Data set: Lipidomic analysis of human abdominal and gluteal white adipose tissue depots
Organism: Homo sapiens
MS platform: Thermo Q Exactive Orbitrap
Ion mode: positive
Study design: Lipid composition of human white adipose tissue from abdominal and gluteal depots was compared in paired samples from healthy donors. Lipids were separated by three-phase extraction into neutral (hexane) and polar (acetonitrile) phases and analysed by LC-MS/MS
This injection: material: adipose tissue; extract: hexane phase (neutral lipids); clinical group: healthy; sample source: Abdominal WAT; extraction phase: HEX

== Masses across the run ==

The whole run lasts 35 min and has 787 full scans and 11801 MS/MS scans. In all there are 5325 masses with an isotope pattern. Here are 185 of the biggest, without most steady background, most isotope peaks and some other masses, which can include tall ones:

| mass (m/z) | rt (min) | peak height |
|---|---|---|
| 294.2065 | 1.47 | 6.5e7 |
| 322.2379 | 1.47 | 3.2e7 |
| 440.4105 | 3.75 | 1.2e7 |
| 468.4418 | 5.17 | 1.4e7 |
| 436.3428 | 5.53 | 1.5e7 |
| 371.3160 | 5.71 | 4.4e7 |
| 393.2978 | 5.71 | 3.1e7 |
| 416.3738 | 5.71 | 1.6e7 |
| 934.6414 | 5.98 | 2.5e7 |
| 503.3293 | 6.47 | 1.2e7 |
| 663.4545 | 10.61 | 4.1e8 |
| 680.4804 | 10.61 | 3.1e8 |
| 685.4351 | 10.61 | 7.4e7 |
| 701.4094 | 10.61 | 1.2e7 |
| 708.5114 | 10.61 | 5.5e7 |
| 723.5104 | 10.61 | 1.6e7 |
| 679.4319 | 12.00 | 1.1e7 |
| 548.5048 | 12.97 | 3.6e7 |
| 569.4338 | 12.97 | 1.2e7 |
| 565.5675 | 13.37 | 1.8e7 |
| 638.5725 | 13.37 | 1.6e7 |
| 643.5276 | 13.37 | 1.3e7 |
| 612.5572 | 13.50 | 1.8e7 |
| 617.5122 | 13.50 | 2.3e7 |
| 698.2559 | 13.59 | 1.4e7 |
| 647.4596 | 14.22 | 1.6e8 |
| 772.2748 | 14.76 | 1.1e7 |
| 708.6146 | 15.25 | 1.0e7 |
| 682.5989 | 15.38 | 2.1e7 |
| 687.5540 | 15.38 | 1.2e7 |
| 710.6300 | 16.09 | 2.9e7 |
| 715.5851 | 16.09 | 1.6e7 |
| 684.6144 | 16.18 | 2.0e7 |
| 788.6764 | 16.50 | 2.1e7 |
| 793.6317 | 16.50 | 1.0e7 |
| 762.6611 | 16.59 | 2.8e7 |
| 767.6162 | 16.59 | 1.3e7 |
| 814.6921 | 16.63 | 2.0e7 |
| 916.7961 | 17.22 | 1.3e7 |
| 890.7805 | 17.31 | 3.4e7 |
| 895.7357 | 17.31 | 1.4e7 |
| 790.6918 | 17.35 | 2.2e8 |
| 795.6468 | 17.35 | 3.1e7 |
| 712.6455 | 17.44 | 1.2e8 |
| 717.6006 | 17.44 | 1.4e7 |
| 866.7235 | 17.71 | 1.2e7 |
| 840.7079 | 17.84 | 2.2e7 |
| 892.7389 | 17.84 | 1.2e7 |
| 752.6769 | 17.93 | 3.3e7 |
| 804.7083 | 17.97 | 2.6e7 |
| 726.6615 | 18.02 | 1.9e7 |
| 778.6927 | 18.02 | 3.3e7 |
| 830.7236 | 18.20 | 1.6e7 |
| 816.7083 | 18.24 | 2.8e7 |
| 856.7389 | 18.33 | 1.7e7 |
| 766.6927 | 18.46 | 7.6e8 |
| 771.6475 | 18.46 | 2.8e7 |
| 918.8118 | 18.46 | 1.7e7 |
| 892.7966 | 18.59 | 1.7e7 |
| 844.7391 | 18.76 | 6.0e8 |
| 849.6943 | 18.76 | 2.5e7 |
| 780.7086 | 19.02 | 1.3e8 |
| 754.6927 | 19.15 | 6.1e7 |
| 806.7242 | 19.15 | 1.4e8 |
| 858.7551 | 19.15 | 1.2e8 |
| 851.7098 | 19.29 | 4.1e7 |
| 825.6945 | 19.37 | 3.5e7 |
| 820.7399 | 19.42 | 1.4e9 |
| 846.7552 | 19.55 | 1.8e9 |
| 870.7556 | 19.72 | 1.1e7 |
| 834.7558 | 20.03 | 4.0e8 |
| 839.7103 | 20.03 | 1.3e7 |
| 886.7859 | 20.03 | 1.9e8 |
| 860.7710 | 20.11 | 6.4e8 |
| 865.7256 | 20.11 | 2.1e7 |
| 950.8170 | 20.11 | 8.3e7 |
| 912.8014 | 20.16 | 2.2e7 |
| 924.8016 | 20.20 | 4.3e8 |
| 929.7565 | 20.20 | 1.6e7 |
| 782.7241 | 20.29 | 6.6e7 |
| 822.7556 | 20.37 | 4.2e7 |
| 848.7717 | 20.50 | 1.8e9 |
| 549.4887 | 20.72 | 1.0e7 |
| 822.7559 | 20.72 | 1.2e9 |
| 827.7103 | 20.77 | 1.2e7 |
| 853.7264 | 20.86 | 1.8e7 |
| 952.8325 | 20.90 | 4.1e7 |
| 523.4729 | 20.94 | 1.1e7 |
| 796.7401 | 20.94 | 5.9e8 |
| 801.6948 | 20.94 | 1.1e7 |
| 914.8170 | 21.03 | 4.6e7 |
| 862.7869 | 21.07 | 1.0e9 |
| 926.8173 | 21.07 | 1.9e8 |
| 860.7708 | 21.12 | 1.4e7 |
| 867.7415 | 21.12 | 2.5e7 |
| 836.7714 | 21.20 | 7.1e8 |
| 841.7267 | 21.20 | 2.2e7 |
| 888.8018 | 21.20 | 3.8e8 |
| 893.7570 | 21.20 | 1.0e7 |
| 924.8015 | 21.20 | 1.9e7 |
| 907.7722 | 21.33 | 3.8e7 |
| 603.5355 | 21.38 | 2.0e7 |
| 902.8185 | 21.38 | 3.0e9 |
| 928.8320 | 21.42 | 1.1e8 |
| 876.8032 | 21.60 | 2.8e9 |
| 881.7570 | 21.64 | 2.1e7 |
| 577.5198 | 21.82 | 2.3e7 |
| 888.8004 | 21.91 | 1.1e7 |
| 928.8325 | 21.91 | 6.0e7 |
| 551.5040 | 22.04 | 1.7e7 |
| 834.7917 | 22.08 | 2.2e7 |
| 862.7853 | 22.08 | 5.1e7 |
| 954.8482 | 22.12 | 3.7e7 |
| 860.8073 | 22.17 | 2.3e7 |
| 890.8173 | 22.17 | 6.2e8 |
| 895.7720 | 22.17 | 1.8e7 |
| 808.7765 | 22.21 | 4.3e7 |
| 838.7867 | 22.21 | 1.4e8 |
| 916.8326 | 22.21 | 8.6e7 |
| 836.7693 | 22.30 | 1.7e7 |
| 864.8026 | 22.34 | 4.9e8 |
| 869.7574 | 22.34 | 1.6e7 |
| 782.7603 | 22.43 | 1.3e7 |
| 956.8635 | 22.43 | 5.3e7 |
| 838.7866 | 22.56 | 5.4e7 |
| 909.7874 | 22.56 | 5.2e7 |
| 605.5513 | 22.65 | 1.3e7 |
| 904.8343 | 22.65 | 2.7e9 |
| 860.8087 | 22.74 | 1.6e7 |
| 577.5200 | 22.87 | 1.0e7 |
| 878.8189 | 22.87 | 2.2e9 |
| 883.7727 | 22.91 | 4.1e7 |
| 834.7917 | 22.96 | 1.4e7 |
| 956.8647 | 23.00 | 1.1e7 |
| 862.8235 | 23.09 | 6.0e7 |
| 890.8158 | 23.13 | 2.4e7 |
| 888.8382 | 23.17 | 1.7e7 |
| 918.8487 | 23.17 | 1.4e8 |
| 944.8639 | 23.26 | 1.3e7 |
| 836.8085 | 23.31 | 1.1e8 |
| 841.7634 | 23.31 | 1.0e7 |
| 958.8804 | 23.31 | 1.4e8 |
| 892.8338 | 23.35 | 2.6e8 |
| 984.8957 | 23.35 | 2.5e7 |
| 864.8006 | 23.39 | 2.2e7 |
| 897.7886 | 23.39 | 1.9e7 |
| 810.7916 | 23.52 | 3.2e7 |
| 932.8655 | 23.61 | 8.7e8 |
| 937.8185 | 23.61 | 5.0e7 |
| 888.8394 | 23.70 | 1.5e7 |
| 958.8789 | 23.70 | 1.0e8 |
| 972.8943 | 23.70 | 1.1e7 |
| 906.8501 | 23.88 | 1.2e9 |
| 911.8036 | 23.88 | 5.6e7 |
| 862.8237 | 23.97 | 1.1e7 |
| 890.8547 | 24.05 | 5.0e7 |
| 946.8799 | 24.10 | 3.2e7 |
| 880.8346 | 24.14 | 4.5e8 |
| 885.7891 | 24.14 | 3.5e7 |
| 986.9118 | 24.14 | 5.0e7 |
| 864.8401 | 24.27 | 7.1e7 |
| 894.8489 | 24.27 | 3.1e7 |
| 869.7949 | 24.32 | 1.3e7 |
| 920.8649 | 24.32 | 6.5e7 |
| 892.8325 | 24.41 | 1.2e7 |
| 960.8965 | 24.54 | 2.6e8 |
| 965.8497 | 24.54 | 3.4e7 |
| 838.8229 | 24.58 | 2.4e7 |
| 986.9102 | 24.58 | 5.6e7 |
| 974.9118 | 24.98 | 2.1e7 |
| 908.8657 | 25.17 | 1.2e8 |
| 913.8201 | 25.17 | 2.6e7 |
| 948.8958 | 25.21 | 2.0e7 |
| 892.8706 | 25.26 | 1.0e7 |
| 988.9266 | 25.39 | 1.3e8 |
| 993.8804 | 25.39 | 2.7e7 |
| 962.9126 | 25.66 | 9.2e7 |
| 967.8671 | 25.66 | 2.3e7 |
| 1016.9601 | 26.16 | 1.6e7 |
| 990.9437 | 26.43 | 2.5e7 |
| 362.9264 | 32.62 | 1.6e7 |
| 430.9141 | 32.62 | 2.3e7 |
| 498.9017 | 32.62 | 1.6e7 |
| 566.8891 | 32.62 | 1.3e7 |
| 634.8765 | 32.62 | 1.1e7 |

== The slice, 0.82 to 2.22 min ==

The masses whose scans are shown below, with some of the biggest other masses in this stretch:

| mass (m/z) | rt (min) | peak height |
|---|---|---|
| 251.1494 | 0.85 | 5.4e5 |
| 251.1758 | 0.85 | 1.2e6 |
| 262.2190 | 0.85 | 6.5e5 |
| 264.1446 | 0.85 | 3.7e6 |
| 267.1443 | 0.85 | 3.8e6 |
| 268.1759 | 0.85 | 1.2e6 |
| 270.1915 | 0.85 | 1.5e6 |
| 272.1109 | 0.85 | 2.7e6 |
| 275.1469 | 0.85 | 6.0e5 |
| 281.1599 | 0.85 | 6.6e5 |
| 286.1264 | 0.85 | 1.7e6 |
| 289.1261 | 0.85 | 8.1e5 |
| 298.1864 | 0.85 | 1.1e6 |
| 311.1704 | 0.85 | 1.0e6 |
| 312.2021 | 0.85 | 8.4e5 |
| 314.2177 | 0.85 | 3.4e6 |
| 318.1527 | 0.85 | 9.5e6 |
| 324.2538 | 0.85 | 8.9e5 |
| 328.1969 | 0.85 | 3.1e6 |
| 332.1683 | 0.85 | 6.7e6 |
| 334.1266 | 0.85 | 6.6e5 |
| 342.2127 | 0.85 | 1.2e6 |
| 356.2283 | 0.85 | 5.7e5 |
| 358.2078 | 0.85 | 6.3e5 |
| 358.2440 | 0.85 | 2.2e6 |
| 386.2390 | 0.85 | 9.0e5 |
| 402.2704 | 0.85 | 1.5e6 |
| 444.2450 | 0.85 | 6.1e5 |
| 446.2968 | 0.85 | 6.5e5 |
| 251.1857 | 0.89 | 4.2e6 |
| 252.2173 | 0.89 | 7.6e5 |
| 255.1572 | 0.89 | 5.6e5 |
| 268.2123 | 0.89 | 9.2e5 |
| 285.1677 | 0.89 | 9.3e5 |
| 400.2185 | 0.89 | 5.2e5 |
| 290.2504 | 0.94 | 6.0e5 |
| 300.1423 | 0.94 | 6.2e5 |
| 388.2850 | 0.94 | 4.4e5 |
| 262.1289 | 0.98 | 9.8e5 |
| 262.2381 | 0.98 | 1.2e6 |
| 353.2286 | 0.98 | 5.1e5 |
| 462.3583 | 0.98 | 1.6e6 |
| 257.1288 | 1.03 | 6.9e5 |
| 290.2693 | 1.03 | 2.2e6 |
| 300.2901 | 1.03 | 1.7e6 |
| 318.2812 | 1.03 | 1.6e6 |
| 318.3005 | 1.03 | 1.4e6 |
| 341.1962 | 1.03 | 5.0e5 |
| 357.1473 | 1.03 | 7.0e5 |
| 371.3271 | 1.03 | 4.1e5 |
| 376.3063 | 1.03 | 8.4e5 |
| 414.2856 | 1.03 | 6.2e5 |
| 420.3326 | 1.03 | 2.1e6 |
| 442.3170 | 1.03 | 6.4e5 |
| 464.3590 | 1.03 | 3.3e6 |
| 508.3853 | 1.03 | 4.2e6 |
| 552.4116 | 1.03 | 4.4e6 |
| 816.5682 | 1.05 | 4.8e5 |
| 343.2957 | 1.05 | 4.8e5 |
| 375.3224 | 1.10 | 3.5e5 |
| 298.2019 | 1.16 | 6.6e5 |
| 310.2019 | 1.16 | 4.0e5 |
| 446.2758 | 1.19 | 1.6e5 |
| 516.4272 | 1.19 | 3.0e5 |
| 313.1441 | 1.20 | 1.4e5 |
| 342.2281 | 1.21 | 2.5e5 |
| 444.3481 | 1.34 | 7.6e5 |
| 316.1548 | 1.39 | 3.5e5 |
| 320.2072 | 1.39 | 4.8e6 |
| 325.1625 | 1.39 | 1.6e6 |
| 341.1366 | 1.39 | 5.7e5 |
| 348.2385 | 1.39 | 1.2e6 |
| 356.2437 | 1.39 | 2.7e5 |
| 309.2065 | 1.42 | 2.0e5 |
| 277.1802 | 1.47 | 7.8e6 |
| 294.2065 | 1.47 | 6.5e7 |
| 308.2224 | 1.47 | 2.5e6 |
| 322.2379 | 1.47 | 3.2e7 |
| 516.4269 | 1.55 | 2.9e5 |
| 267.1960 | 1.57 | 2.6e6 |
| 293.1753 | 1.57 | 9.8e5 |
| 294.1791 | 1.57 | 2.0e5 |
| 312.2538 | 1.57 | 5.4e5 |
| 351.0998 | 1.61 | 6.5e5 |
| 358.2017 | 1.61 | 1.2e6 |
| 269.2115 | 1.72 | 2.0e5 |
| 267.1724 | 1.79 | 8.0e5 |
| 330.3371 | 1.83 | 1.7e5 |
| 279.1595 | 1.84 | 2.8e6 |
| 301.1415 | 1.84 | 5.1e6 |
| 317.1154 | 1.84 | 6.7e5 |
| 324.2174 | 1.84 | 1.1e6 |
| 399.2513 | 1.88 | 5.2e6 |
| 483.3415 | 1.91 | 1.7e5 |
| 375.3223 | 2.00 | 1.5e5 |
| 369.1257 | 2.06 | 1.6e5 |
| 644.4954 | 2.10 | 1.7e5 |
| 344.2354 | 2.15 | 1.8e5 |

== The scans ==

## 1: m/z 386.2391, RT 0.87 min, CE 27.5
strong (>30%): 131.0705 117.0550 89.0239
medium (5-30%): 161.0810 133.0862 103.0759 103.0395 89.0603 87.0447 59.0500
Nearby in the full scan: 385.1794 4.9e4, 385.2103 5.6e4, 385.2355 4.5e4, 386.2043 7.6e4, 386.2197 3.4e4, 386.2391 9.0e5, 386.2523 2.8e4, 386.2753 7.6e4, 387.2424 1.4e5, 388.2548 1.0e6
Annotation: C16H36NO9+; most likely C16H32O9 as [M+NH4]+. No structure assigned. Estimated probability 0.99.
Peak assignments: 59.0500 C3H7O+ | 87.0447 C4H7O2+ | 89.0239 C3H5O3+ | 89.0603 C4H9O2+ | 103.0395 C4H7O3+ | 103.0759 C5H11O2+ | 117.0550 C5H9O3+ | 131.0705 C6H11O3+ | 133.0862 C6H13O3+ | 161.0810 C7H13O4+
Chance of each structure for C16H32O9 [M+NH4]+: CCOC(=O)COCCOCCOCCOCCOCCOCCO: 0.07 | COCCOCCOCCOCCOCCOCCOCCC(=O)O: 0.05 | CCOC(=O)OCCOCCOCCOCCOCCOCCOC: 0.03 | something else: 0.85

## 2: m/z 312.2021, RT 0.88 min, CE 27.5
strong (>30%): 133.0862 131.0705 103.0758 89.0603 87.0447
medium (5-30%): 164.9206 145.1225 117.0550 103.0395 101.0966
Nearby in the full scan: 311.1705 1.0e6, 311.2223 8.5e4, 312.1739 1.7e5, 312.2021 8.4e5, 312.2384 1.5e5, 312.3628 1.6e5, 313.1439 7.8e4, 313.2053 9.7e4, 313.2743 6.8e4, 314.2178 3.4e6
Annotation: C13H30NO7+; most likely C13H26O7 as [M+NH4]+. No structure assigned. Estimated probability 0.92.
Peak assignments: 87.0447 C4H7O2+ | 89.0603 C4H9O2+ | 101.0966 C6H13O+ | 103.0395 C4H7O3+ | 103.0758 C5H11O2+ | 117.0550 C5H9O3+ | 131.0705 C6H11O3+ | 133.0862 C6H13O3+ (loss of C7H17NO4) | 145.1225 C8H17O2+ (loss of C5H13NO5)

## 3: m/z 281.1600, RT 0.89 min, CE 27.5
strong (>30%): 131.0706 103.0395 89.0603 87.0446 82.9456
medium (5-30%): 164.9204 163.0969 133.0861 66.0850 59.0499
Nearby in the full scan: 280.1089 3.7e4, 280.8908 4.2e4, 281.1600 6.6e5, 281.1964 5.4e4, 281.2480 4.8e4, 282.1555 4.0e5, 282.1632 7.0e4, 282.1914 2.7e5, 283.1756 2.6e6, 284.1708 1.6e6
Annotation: C12H25O7+; most likely C12H24O7 as [M+H]+. No structure assigned. Estimated probability 0.96.
Peak assignments: 59.0499 C3H7O+ | 87.0446 C4H7O2+ (loss of C8H18O5) | 89.0603 C4H9O2+ (loss of C8H16O5) | 103.0395 C4H7O3+ (loss of C8H18O4) | 131.0706 C6H11O3+ (loss of C6H14O4) | 133.0861 C6H13O3+ (loss of C6H12O4) | 163.0969 C7H15O4+ (loss of C5H10O3)
Chance of each structure for C12H24O7 [M+H]+: CCOC(=O)COCCOCCOCCOCCO: 0.45 | COC(=O)CCOCCOCCOCCOCCO: 0.04 | OCCOCCOC=COCCOCCOCCO: 0.04 | something else: 0.47

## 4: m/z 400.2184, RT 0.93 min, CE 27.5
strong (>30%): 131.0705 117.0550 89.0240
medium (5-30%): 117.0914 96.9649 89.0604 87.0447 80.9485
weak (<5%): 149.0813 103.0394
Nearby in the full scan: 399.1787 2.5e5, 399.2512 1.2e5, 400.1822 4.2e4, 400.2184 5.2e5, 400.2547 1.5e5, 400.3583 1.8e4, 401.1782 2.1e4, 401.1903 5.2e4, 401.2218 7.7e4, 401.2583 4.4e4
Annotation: C16H34NO10+; most likely C16H30O10 as [M+NH4]+. No structure assigned. Estimated probability 0.96. Likely class: Carboxylic acids and derivatives.
Peak assignments: 87.0447 C4H7O2+ | 89.0240 C3H5O3+ | 89.0604 C4H9O2+ | 103.0394 C4H7O3+ | 117.0550 C5H9O3+ | 117.0914 C6H13O2+ | 131.0705 C6H11O3+ | 149.0813 C6H13O4+
Chance of each structure for C16H30O10 [M+NH4]+: CCOC(=O)OCCOCCOCCOCCOCCOC(=O)OCC (in silico): 0.09 | COC(=O)COCCOCCOCCOCCOCCOCC(=O)OC: 0.08 | something else: 0.83

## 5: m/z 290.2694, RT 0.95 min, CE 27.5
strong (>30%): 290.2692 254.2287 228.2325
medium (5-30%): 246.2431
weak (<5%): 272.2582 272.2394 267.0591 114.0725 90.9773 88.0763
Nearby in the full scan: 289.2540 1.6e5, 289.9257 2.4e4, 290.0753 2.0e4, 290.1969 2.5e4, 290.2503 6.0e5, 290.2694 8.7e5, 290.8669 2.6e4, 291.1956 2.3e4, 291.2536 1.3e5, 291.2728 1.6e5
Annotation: Ion formula C16H36NO3+; adduct and structure open. Estimated probability 0.95.
Peak assignments: 88.0763 C4H10NO+ | 228.2325 C14H30NO+ (loss of C2H6O2) | 246.2431 C14H32NO2+ (loss of C2H4O) | 290.2692 precursor
Chance of each structure for C16H35NO3 [M+H]+: 2-[decyl-[2-(2-hydroxyethoxy)ethyl]amino]ethanol, CCCCCCCCCCN(CCO)CCOCCO: 0.18 | something else: 0.82

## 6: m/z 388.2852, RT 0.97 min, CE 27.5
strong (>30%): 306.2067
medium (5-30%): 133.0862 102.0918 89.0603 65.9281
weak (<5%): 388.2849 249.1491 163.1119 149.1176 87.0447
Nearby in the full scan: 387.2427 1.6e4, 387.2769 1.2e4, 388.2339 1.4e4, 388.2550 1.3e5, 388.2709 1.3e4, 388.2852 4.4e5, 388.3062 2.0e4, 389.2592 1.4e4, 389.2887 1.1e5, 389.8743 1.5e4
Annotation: Best ion formula, uncertain: C24H38NO3+. Estimated probability 0.51.
Peak assignments: 102.0918 C5H12NO+ | 306.2067 C18H28NO3+ (loss of C6H10) | 388.2849 precursor

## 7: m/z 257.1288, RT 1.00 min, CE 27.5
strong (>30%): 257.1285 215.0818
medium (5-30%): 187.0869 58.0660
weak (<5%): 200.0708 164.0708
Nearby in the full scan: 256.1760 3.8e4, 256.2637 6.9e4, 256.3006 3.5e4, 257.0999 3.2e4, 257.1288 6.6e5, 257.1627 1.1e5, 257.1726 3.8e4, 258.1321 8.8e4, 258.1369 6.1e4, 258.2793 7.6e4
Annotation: Ion formula C15H17N2O2+; adduct and structure open. Estimated probability 0.98.
Peak assignments: 58.0660 C3H8N+ (loss of C12H9NO2) | 187.0869 C11H11N2O+ (loss of C4H6O) | 200.0708 C12H10NO2+ (loss of C3H7N) | 215.0818 C12H11N2O2+ (loss of C3H6) | 257.1285 precursor

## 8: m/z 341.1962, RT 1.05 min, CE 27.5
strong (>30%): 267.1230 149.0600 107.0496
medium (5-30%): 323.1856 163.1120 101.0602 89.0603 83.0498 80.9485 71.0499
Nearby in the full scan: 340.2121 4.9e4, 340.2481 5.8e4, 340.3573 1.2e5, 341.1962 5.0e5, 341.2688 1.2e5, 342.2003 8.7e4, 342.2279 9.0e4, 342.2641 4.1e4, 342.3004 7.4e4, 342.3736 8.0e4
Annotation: Best ion formula, uncertain: C18H29O6+. Estimated probability 0.82.
Peak assignments: 71.0499 C4H7O+ | 83.0498 C5H7O+ | 89.0603 C4H9O2+ | 101.0602 C5H9O2+ | 107.0496 C7H7O+ | 149.0600 C9H9O2+ (loss of C9H20O4) | 163.1120 C11H15O+ (loss of C7H14O5) | 267.1230 C14H19O5+ (loss of C4H10O) | 323.1856 C18H27O5+ (loss of H2O)

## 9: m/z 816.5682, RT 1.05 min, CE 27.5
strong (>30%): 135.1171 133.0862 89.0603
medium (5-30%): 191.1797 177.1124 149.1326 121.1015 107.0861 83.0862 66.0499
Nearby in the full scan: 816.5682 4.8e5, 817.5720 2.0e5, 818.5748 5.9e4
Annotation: Best ion formula, uncertain: C40H82NO15+. The call may need more than this one scan. Estimated probability 0.83.
Peak assignments: 83.0862 C6H11+ | 89.0603 C4H9O2+ | 107.0861 C8H11+ | 133.0862 C6H13O3+ | 149.1326 C11H17+ | 177.1124 C8H17O4+ | 191.1797 C14H23+
Chance of each structure for C40H78O15 [M+NH4]+: CCCCCCCC(=O)OCCOCCOCCOCCOCCOCCOCCOCCOCCOCCOCCOCCOC(=O)CCCCCCC: 0.31 | CCCCCCCCCC(=O)OCCOCCOCCOCCOCCOCCOCCOCCOCCOCCOCCOCCOC(=O)CCCCC: 0.08 | CCCCC(CC)C(=O)OCCOCCOCCOCCOCCOCCOCCOCCOCCOCCOCCOCCOC(=O)C(CC)CCCC: 0.08 | CCCCCCCC(=O)OCCOCCOCCOCCOCCOCCOCCOCCOCCOCCOCCOCCOC(=O)C(CC)CCCC: 0.06 | something else: 0.47

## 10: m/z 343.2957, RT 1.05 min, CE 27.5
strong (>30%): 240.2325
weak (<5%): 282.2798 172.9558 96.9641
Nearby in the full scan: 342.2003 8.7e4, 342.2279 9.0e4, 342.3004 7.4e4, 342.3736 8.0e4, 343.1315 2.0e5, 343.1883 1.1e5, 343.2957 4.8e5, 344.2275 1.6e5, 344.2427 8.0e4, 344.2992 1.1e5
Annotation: Ion formula C19H39N2O3+; adduct and structure open. Estimated probability 1.00. Likely class: Carboxylic acids and derivatives.
Peak assignments: 240.2325 C15H30NO+ (loss of C4H9NO2)

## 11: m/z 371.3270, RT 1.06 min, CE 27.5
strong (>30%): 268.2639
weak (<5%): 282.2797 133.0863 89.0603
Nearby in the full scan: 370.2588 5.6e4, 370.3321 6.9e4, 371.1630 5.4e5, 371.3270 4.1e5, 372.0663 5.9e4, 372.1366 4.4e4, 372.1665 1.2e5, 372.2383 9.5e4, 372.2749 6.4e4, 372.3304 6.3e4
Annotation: Ion formula C21H43N2O3+; adduct and structure open. Estimated probability 0.99.
Peak assignments: 268.2639 C17H34NO+ (loss of C4H9NO2)

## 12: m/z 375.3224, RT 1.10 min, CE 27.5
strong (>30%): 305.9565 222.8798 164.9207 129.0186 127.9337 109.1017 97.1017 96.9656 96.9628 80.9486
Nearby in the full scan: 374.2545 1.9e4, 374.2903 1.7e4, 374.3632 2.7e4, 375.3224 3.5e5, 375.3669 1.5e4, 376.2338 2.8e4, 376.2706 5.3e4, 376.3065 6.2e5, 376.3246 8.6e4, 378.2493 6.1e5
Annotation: Best ion formula, uncertain: C20H43N2O4+. This ion alone may not settle the call. Some main peaks are unassigned, so the spectrum may be mixed.

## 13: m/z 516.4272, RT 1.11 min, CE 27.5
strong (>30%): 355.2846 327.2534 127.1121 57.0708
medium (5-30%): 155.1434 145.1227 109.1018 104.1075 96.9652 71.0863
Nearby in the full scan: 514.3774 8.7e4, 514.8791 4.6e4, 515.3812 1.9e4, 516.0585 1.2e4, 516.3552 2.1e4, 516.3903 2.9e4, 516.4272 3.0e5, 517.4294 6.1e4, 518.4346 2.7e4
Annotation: Ion formula C29H58NO6+; adduct and structure open. Estimated probability 1.00. Likely class: Glycerolipids.
Peak assignments: 57.0708 C4H9+ | 71.0863 C5H11+ | 109.1018 C8H13+ | 127.1121 C8H15O+ | 145.1227 C8H17O2+ | 155.1434 C10H19O+ | 327.2534 C19H35O4+ (loss of C10H23NO2) | 355.2846 C21H39O4+ (loss of C8H19NO2)

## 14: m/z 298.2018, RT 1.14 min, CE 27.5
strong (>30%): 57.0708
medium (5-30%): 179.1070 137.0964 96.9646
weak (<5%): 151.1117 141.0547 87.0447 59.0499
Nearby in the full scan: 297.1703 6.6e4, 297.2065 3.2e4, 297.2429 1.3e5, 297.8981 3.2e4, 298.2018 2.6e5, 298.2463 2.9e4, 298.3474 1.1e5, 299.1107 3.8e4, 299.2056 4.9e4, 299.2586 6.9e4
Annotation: C16H28NO4+; most likely C16H24O4 as [M+NH4]+. No structure assigned. Estimated probability 0.96.
Peak assignments: 57.0708 C4H9+ | 137.0964 C9H13O+ (loss of C7H15NO3) | 179.1070 C11H15O2+ (loss of C5H13NO2)

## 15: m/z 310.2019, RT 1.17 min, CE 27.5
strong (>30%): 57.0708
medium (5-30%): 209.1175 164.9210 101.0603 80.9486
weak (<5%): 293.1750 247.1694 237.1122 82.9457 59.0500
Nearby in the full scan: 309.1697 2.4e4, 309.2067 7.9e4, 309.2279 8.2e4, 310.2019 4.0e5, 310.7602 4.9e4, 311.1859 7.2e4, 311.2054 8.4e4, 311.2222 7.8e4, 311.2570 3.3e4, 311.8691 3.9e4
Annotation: C17H28NO4+; most likely C17H24O4 as [M+NH4]+. No structure assigned. Estimated probability 0.92.
Peak assignments: 57.0708 C4H9+ | 59.0500 C3H7O+ | 101.0603 C5H9O2+ | 209.1175 C12H17O3+ (loss of C5H11NO) | 247.1694 C16H23O2+ (loss of CH5NO2)

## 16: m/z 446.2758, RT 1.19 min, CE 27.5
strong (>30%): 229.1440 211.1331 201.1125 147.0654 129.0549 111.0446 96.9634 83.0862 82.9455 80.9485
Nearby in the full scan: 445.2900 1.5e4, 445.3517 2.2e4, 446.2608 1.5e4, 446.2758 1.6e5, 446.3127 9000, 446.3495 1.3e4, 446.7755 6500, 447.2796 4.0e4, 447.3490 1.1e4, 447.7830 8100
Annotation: C22H40NO8+; most likely C22H36O8 as [M+NH4]+. No structure assigned. Estimated probability 0.77.
Peak assignments: 83.0862 C6H11+ | 111.0446 C6H7O2+ | 129.0549 C6H9O3+ | 147.0654 C6H11O4+ | 201.1125 C10H17O4+ | 211.1331 C12H19O3+ | 229.1440 C12H21O4+
Chance of each structure for C22H36O8 [M+NH4]+: O=C1CCCCC(=O)OCCCCOC(=O)CCCCC(=O)OCCCCCCO1 (in silico): 0.10 | CC1(C)COC(=O)CCCCC(=O)OCC(C)(C)COC(=O)CCCCC(=O)OC1: 0.06 | something else: 0.84

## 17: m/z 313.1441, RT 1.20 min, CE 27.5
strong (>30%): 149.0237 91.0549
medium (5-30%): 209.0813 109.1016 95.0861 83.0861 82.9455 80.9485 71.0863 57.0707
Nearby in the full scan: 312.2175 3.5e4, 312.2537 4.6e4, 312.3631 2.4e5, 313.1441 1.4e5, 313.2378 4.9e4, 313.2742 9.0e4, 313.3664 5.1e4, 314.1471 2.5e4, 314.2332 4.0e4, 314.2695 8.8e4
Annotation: [M+H]+ of C19H20O4; probably Benzyl butyl phthalate, CCCCOC(=O)c1ccccc1C(=O)OCc1ccccc1 or a near isomer. Estimated probability 0.87. Likely class: Benzene and substituted derivatives. The spectrum may be mixed.
Peak assignments: 57.0707 C4H9+ | 71.0863 C5H11+ | 83.0861 C6H11+ | 91.0549 C7H7+ | 95.0861 C7H11+ | 109.1016 C8H13+ | 149.0237 C8H5O3+ (loss of C11H16O) | 209.0813 C11H13O4+ (loss of C8H8)

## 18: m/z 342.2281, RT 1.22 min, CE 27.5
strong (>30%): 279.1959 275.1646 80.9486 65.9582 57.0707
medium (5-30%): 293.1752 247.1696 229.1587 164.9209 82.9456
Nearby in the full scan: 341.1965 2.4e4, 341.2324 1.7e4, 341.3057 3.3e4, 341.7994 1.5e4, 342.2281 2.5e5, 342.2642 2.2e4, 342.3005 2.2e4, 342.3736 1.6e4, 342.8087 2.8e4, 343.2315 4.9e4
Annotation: C18H32NO5+; most likely C18H28O5 as [M+NH4]+. No structure assigned. Estimated probability 0.96.
Peak assignments: 57.0707 C4H9+ | 247.1696 C16H23O2+ | 275.1646 C17H23O3+ | 279.1959 C17H27O3+ (loss of CH5NO2) | 293.1752 C17H25O4+

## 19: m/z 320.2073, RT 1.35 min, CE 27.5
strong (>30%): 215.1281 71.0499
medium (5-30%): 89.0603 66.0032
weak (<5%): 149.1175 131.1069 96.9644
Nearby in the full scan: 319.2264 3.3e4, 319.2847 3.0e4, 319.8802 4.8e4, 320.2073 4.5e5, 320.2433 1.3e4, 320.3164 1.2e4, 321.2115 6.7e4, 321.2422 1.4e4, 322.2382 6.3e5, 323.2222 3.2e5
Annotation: Ion formula C15H30NO6+; adduct and structure open. Estimated probability 1.00.
Peak assignments: 71.0499 C4H7O+ | 89.0603 C4H9O2+ | 215.1281 C11H19O4+ (loss of C4H11NO2)

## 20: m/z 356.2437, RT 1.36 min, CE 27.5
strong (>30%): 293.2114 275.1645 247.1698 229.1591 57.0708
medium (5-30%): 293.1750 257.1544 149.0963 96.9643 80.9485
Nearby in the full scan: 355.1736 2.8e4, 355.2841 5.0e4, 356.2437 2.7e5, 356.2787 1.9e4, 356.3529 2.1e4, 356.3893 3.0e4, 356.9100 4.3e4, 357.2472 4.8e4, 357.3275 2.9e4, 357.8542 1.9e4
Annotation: C19H34NO5+; most likely C19H30O5 as [M+NH4]+. No structure assigned. Estimated probability 0.93.
Peak assignments: 57.0708 C4H9+ | 149.0963 C10H13O+ | 229.1591 C16H21O+ | 247.1698 C16H23O2+ | 257.1544 C17H21O2+ | 275.1645 C17H23O3+ | 293.1750 C17H25O4+ | 293.2114 C18H29O3+ (loss of CH5NO2)

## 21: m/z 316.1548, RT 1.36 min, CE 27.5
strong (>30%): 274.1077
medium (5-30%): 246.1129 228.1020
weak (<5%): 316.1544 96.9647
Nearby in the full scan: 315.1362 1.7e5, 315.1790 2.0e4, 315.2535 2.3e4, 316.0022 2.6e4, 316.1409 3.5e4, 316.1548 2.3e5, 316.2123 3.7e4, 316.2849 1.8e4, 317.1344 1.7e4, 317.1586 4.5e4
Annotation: Ion formula C18H22NO4+; adduct and structure open. Estimated probability 0.92.
Peak assignments: 228.1020 C14H14NO2+ (loss of C4H8O2) | 246.1129 C14H16NO3+ (loss of C4H6O) | 274.1077 C15H16NO4+ (loss of C3H6) | 316.1544 precursor

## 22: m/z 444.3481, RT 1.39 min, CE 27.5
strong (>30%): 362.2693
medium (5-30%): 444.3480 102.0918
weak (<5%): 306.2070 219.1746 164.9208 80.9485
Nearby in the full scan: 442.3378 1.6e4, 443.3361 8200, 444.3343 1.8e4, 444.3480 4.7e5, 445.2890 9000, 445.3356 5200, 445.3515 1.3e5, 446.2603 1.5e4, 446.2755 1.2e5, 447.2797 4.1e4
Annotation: Best ion formula, uncertain: C28H46NO3+.

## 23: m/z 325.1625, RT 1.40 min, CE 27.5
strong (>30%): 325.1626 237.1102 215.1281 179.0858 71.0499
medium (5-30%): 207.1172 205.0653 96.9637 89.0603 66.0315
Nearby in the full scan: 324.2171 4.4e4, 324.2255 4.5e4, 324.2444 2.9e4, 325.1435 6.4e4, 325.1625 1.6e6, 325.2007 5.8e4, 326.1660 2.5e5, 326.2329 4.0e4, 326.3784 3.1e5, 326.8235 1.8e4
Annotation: Elutes with scan 19, and together they fit one molecule, C15H26O6, as [M+NH4]+ there and [M+Na]+ here. Likely Tributyrin (C4:0), CCCC(=O)OCC(COC(=O)CCC)OC(=O)CCC (C15H26O6, [M+Na]+). Estimated probability 0.83. Likely class: Glycerolipids.
Peak assignments: 71.0499 C4H7O+ (piece *C(=O)CCC) | 89.0603 C4H9O2+ (piece *OC(=O)CCC) | 215.1281 C11H19O4+ (loss of C4H7NaO2) | 237.1102 C11H18NaO4+ (loss of C4H8O2) | 325.1626 precursor
Chance of each structure for C15H26O6 [M+Na]+: Tributyrin (C4:0), CCCC(=O)OCC(COC(=O)CCC)OC(=O)CCC: 0.83 | 1,1-di(butanoyloxy)propyl butanoate, CCCC(=O)OC(CC)(OC(=O)CCC)OC(=O)CCC: 0.04 | 2,3-bis(2-methylpropanoyloxy)propyl 2-methylpropanoate, CC(C)C(=O)OCC(COC(=O)C(C)C)OC(=O)C(C)C: 0.03 | something else: 0.10

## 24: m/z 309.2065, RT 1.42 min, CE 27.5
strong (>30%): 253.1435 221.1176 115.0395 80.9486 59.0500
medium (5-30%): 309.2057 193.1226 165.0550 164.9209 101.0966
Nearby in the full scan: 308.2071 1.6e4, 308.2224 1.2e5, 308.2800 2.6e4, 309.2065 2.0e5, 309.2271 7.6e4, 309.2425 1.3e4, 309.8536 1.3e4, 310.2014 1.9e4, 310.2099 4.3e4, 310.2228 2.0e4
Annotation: Ion formula C18H29O4+; adduct and structure open. Estimated probability 0.98.
Peak assignments: 59.0500 C3H7O+ | 101.0966 C6H13O+ | 115.0395 C5H7O3+ (loss of C13H22O) | 165.0550 C9H9O3+ (loss of C9H20O) | 193.1226 C12H17O2+ (loss of C6H12O2) | 221.1176 C13H17O3+ (loss of C5H12O) | 309.2057 precursor

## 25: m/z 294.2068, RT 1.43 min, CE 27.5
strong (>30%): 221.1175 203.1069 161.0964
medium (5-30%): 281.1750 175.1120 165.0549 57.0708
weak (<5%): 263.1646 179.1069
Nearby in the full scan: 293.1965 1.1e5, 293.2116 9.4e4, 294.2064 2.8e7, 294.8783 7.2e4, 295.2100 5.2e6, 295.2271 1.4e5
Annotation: Ion formula C17H28NO3+; adduct and structure open. Estimated probability 1.00. Likely class: Benzene and substituted derivatives.
Peak assignments: 57.0708 C4H9+ | 161.0964 C11H13O+ (loss of C6H15NO2) | 165.0549 C9H9O3+ (loss of C8H19N) | 175.1120 C12H15O+ (loss of C5H13NO2) | 179.1069 C11H15O2+ (loss of C6H13NO) | 221.1175 C13H17O3+ (loss of C4H11N)

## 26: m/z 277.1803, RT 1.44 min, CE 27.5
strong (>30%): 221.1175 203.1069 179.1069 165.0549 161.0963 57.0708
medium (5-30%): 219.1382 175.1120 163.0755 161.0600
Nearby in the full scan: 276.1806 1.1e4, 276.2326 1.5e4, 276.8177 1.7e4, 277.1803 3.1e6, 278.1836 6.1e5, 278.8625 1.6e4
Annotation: Ion formula C17H25O3+; adduct and structure open. Estimated probability 1.00.
Peak assignments: 57.0708 C4H9+ | 161.0600 C10H9O2+ (loss of C7H16O) | 161.0963 C11H13O+ (loss of C6H12O2) | 163.0755 C10H11O2+ (loss of C7H14O) | 165.0549 C9H9O3+ (loss of C8H16) | 175.1120 C12H15O+ (loss of C5H10O2) | 179.1069 C11H15O2+ (loss of C6H10O) | 203.1069 C13H15O2+ (loss of C4H10O) | 219.1382 C14H19O2+ (loss of C3H6O) | 221.1175 C13H17O3+ (loss of C4H8)
Chance of each structure for C17H24O3 [M+H]+: CC(C)(C)C1=CC(=CC(=O)CO)C=C(C(C)(C)C)C1=O: 0.10 | something else: 0.90

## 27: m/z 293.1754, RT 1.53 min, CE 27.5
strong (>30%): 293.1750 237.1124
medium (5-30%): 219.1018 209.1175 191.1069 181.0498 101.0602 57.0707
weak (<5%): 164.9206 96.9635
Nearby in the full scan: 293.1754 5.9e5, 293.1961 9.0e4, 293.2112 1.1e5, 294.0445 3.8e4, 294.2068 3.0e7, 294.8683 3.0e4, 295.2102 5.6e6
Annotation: Ion formula C17H25O4+; adduct and structure open. Estimated probability 0.99.
Peak assignments: 57.0707 C4H9+ | 101.0602 C5H9O2+ (loss of C12H16O2) | 181.0498 C9H9O4+ (loss of C8H16) | 191.1069 C12H15O2+ (loss of C5H10O2) | 209.1175 C12H17O3+ (loss of C5H8O) | 219.1018 C13H15O3+ (loss of C4H10O) | 237.1124 C13H17O4+ (loss of C4H8) | 293.1750 precursor

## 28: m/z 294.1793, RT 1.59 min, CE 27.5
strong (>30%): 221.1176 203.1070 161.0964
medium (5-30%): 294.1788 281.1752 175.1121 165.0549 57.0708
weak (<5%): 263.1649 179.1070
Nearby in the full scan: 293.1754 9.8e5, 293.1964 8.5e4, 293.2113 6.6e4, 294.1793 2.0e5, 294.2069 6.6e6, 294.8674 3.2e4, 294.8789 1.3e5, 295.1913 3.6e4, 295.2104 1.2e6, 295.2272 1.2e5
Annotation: Best ion formula, uncertain: C17H25O4+. What was isolated is the M+1 isotope of that ion. Estimated probability 0.85. The spectrum may be mixed.

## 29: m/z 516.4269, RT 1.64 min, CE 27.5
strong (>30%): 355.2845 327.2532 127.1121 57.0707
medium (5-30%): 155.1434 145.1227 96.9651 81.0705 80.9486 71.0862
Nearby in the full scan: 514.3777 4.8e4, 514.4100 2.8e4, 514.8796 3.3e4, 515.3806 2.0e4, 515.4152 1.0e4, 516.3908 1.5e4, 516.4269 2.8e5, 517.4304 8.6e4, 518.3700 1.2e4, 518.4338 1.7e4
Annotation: Ion formula C29H58NO6+; adduct and structure open. Estimated probability 1.00. Likely class: Glycerolipids.
Peak assignments: 57.0707 C4H9+ | 71.0862 C5H11+ | 81.0705 C6H9+ | 127.1121 C8H15O+ | 145.1227 C8H17O2+ | 155.1434 C10H19O+

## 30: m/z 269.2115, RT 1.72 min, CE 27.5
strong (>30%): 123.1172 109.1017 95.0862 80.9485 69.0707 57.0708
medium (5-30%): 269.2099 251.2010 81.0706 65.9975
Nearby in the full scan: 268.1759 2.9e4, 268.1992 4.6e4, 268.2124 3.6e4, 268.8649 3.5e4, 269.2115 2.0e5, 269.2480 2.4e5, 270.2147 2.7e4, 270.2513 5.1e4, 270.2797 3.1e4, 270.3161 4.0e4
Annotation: Ion formula C16H29O3+; adduct and structure open. Estimated probability 0.98.
Peak assignments: 57.0708 C4H9+ | 69.0707 C5H9+ | 81.0706 C6H9+ (loss of C10H20O3) | 95.0862 C7H11+ (loss of C9H18O3) | 109.1017 C8H13+ (loss of C8H16O3) | 251.2010 C16H27O2+ (loss of H2O) | 269.2099 precursor

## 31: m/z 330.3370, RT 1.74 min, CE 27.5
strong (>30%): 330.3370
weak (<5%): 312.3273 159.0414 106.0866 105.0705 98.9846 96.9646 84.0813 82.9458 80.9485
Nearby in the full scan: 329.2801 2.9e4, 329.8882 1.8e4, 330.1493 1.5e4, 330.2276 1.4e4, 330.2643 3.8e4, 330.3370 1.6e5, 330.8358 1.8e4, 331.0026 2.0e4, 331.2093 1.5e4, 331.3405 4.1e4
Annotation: Best ion formula, uncertain: C20H44NO2+.

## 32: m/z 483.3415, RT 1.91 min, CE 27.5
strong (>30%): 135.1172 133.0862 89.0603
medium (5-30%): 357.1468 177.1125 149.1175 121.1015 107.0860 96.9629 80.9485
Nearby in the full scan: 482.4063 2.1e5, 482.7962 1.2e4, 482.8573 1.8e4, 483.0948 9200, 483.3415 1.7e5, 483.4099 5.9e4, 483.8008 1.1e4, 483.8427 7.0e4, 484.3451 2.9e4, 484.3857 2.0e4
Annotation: Small ions: 149.1175 C7H17O3+, 133.0862 C6H13O3+, 107.0860 C8H11+, 89.0603 C4H9O2+. No confident formula. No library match.

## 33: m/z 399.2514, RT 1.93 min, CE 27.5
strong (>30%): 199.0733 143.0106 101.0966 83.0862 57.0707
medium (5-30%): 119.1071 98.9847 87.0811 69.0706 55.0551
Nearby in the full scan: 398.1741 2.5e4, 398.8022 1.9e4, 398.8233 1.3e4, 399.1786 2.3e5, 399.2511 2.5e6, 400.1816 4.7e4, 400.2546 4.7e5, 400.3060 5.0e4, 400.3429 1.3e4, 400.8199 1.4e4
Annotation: [M+H]+ of Tri(butoxyethyl)phosphate (C18H39O7P); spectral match. C(C)CCOCCOP(=O)(OCCOCCCC)OCCOCCCC. (Organic acids and derivatives / Organic phosphoric acids and derivatives).
Peak assignments: 55.0551 C4H7+ | 57.0707 C4H9+ | 83.0862 C6H11+ | 98.9847 H4O4P+ | 101.0966 C6H13O+ | 143.0106 C2H8O5P+ | 199.0733 C6H16O5P+

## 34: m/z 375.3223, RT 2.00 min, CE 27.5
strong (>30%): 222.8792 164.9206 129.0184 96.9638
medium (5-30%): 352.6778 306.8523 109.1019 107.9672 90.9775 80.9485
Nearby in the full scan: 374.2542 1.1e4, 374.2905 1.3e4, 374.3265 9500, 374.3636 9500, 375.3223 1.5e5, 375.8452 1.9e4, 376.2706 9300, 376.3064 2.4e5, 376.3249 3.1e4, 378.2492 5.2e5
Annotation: Small ions: 109.1019 C8H13+. No confident formula. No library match.

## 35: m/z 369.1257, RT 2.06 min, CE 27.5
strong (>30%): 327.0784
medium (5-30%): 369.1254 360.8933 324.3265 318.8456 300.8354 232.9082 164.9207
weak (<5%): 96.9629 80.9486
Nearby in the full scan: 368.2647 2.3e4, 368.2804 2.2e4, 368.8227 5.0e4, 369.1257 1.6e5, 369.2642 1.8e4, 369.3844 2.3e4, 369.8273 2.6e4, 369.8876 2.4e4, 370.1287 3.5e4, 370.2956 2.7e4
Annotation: C21H22O4P+; most likely C21H21O4P as [M+H]+. No structure assigned. This scan alone may not settle the call. Estimated probability 0.85.
Peak assignments: 327.0784 C18H16O4P+ (loss of C3H6) | 369.1254 precursor
Chance of each structure for C21H21O4P [M+H]+: 2-Isopropylphenyl diphenyl phosphate, CC(C)c1ccccc1OP(=O)(Oc1ccccc1)Oc1ccccc1: 0.13 | something else: 0.87

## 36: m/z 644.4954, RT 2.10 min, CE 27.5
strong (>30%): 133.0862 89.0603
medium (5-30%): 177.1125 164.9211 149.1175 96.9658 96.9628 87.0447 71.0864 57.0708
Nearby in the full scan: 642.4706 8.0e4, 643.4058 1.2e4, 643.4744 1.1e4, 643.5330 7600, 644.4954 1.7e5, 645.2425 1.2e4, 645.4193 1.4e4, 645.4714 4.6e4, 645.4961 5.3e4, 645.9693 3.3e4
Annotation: [M+NH4]+ of C32H66O11; a weak lead is CCCCCCCCCCCCOCCOCCOCCOCCOCCOCCOCCOCCOCCOCCO or something close to it. Estimated probability 0.52. Likely class: Organooxygen compounds.
Peak assignments: 57.0708 C4H9+ | 71.0864 C5H11+ | 87.0447 C4H7O2+ | 89.0603 C4H9O2+ | 133.0862 C6H13O3+ | 149.1175 C7H17O3+ | 177.1125 C8H17O4+

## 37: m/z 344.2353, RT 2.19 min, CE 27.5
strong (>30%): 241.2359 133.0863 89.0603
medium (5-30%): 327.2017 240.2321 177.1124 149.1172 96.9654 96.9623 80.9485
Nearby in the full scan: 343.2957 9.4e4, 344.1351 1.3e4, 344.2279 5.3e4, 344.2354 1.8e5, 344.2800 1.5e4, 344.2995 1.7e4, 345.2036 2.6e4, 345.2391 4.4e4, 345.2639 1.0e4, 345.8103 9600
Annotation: Small ions: 133.0863 C6H13O3+, 89.0603 C4H9O2+. No confident formula. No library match.

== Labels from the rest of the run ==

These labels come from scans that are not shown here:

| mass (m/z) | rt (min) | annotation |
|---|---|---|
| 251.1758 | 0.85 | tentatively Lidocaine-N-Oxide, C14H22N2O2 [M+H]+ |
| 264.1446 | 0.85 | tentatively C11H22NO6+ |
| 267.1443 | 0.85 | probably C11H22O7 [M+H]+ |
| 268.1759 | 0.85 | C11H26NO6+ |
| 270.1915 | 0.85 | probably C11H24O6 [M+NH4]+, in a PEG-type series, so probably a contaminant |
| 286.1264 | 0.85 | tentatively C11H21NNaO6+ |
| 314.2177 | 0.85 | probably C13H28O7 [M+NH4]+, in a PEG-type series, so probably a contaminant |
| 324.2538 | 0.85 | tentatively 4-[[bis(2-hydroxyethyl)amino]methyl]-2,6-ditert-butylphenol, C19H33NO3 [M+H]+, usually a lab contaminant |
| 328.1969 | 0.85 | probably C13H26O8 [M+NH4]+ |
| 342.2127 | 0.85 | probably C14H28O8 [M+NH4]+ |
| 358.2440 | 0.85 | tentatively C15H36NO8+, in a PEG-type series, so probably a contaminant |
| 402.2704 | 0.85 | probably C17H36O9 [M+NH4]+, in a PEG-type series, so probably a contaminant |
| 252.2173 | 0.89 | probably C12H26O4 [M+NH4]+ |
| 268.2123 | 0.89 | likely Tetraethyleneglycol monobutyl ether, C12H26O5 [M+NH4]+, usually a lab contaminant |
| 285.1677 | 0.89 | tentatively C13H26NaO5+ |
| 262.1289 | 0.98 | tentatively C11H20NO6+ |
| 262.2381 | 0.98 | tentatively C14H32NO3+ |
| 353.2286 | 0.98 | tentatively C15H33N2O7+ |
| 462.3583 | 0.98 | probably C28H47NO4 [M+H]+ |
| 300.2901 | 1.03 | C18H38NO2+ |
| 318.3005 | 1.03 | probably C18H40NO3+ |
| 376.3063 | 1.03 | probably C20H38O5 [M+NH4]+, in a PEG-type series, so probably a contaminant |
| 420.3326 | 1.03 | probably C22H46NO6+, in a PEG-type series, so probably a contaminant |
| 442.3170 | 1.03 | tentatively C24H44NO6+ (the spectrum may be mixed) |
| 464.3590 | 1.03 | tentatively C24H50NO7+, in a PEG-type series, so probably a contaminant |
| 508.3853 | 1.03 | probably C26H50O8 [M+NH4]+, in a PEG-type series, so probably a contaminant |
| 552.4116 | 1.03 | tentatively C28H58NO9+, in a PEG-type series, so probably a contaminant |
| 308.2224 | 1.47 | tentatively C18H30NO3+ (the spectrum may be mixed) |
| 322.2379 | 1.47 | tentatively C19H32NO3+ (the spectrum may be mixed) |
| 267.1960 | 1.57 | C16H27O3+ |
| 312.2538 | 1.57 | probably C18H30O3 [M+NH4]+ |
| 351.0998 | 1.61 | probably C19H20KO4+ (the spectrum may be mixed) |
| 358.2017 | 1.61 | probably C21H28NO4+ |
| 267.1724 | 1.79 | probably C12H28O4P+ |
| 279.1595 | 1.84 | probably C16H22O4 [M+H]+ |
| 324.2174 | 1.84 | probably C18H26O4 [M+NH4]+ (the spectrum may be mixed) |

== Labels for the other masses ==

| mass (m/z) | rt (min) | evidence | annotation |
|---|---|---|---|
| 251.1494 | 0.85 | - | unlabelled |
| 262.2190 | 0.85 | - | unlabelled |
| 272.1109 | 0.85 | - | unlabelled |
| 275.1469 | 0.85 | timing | probably [M+Na]+ of the molecule that gives 270.1915 (C11H24O6), in a PEG-type series, so probably a contaminant |
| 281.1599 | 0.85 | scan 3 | probably C12H24O7 [M+H]+ |
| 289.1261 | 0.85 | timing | probably [M+Na]+ of the molecule that gives 267.1443 (C11H22O7) |
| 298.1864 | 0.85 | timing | probably [M+NH4]+ of the molecule that gives 281.1599 (C12H24O7) |
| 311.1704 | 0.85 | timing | probably [M+H]+ of the molecule that gives 328.1969 (C13H26O8) |
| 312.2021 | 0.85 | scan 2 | probably C13H26O7 [M+NH4]+ |
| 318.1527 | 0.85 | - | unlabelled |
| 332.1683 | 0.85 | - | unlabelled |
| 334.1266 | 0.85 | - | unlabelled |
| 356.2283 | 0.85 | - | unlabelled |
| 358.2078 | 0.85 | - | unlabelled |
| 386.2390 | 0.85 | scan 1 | probably C16H32O9 [M+NH4]+ |
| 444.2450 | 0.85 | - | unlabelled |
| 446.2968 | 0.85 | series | probably a PEG-type polymer or detergent, one of a series 44.026 Da apart in neutral mass |
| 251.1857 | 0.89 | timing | probably [M+H]+ of the molecule that gives 268.2123 (likely Tetraethyleneglycol monobutyl ether), usually a lab contaminant |
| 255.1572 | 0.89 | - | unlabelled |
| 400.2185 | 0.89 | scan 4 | probably C16H30O10 [M+NH4]+ |
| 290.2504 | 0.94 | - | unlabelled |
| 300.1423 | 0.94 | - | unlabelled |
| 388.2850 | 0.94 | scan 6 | tentatively C24H38NO3+ |
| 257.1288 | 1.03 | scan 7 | C15H17N2O2+ |
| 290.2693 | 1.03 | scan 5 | C16H36NO3+ |
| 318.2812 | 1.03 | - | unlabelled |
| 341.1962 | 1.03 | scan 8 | tentatively C18H29O6+ |
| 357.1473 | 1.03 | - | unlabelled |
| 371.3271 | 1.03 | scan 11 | C21H43N2O3+ |
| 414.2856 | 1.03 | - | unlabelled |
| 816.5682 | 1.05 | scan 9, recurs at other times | tentatively C40H82NO15+ (perhaps background, or a peak's tail) |
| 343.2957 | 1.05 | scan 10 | C19H39N2O3+ |
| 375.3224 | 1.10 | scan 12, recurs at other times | tentatively C20H43N2O4+ (the spectrum may be mixed) (perhaps background, or a peak's tail) |
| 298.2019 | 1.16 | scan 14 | probably C16H24O4 [M+NH4]+ |
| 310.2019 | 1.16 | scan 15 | probably C17H24O4 [M+NH4]+ |
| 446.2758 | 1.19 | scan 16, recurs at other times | probably C22H36O8 [M+NH4]+ (perhaps background, or a peak's tail) |
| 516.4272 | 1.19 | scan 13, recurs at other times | C29H58NO6+ (perhaps background, or a peak's tail) |
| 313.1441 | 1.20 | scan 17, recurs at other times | likely Benzyl butyl phthalate or an isomer, C19H20O4 [M+H]+ (the spectrum may be mixed), usually a lab contaminant (perhaps background, or a peak's tail) |
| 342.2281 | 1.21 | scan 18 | probably C18H28O5 [M+NH4]+ |
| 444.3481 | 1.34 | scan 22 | tentatively C28H46NO3+ |
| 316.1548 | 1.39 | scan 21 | C18H22NO4+ |
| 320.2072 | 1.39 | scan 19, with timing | probably [M+NH4]+ of the molecule that gives 325.1625 (likely Tributyrin (C4:0)) |
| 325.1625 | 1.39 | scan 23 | likely Tributyrin (C4:0), C15H26O6 [M+Na]+ |
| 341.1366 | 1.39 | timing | probably [M+K]+ of the molecule that gives 325.1625 (likely Tributyrin (C4:0)) |
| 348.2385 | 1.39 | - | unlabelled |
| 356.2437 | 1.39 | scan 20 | probably C19H30O5 [M+NH4]+ |
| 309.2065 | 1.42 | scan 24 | C18H29O4+ |
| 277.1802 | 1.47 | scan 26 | C17H25O3+ |
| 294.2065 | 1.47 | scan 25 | C17H28NO3+ |
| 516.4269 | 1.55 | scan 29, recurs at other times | C29H58NO6+ (perhaps background, or a peak's tail) |
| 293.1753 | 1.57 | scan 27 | C17H25O4+ |
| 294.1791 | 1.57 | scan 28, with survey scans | probably an isotope peak of 293.1753 |
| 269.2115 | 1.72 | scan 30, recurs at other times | C16H29O3+ (perhaps background, or a peak's tail) |
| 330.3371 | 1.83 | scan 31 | tentatively C20H44NO2+ |
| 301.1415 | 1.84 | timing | probably [M+Na]+ of the molecule that gives 279.1595 (C16H22O4) |
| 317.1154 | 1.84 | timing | probably [M+K]+ of the molecule that gives 279.1595 (C16H22O4) |
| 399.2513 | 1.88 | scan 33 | putatively Tri(butoxyethyl)phosphate, C18H39O7P [M+H]+, usually a lab contaminant |
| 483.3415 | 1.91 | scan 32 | unlabelled |
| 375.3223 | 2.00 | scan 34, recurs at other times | unlabelled (perhaps background, or a peak's tail) |
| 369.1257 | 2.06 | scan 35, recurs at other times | probably C21H21O4P [M+H]+ (perhaps background, or a peak's tail) |
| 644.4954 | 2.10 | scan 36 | tentatively CCCCCCCCCCCCOCCOCCOCCOCCOCCOCCOCCOCCOCCOCCO or an isomer, C32H66O11 [M+NH4]+, usually a lab contaminant |
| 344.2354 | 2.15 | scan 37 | unlabelled |

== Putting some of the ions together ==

- At 0.85 min, 2 masses probably come from one molecule, C12H24O7: 281.1599 [M+H]+ and 298.1864 [M+NH4]+.
- At 0.85 min, 2 masses probably come from one molecule, C11H22O7: 267.1443 [M+H]+ and 289.1261 [M+Na]+.
- At 0.85 min, 2 masses probably come from one molecule, C13H26O8: 328.1969 [M+NH4]+ and 311.1704 [M+H]+.
- At 0.85 min, 2 masses probably come from one molecule, C11H24O6, in a PEG-type series, so probably a contaminant: 270.1915 [M+NH4]+ and 275.1469 [M+Na]+.
- At 0.89 min, 2 masses probably come from one molecule, likely Tetraethyleneglycol monobutyl ether (C12H26O5), usually a lab contaminant: 268.2123 [M+NH4]+ and 251.1857 [M+H]+.
- At 1.39 min, 3 masses probably come from one molecule, likely Tributyrin (C4:0) (C15H26O6): 325.1625 [M+Na]+, 320.2072 [M+NH4]+ and 341.1366 [M+K]+.
- At 1.84 min, 3 masses probably come from one molecule, C16H22O4: 279.1595 [M+H]+, 301.1415 [M+Na]+ and 317.1154 [M+K]+.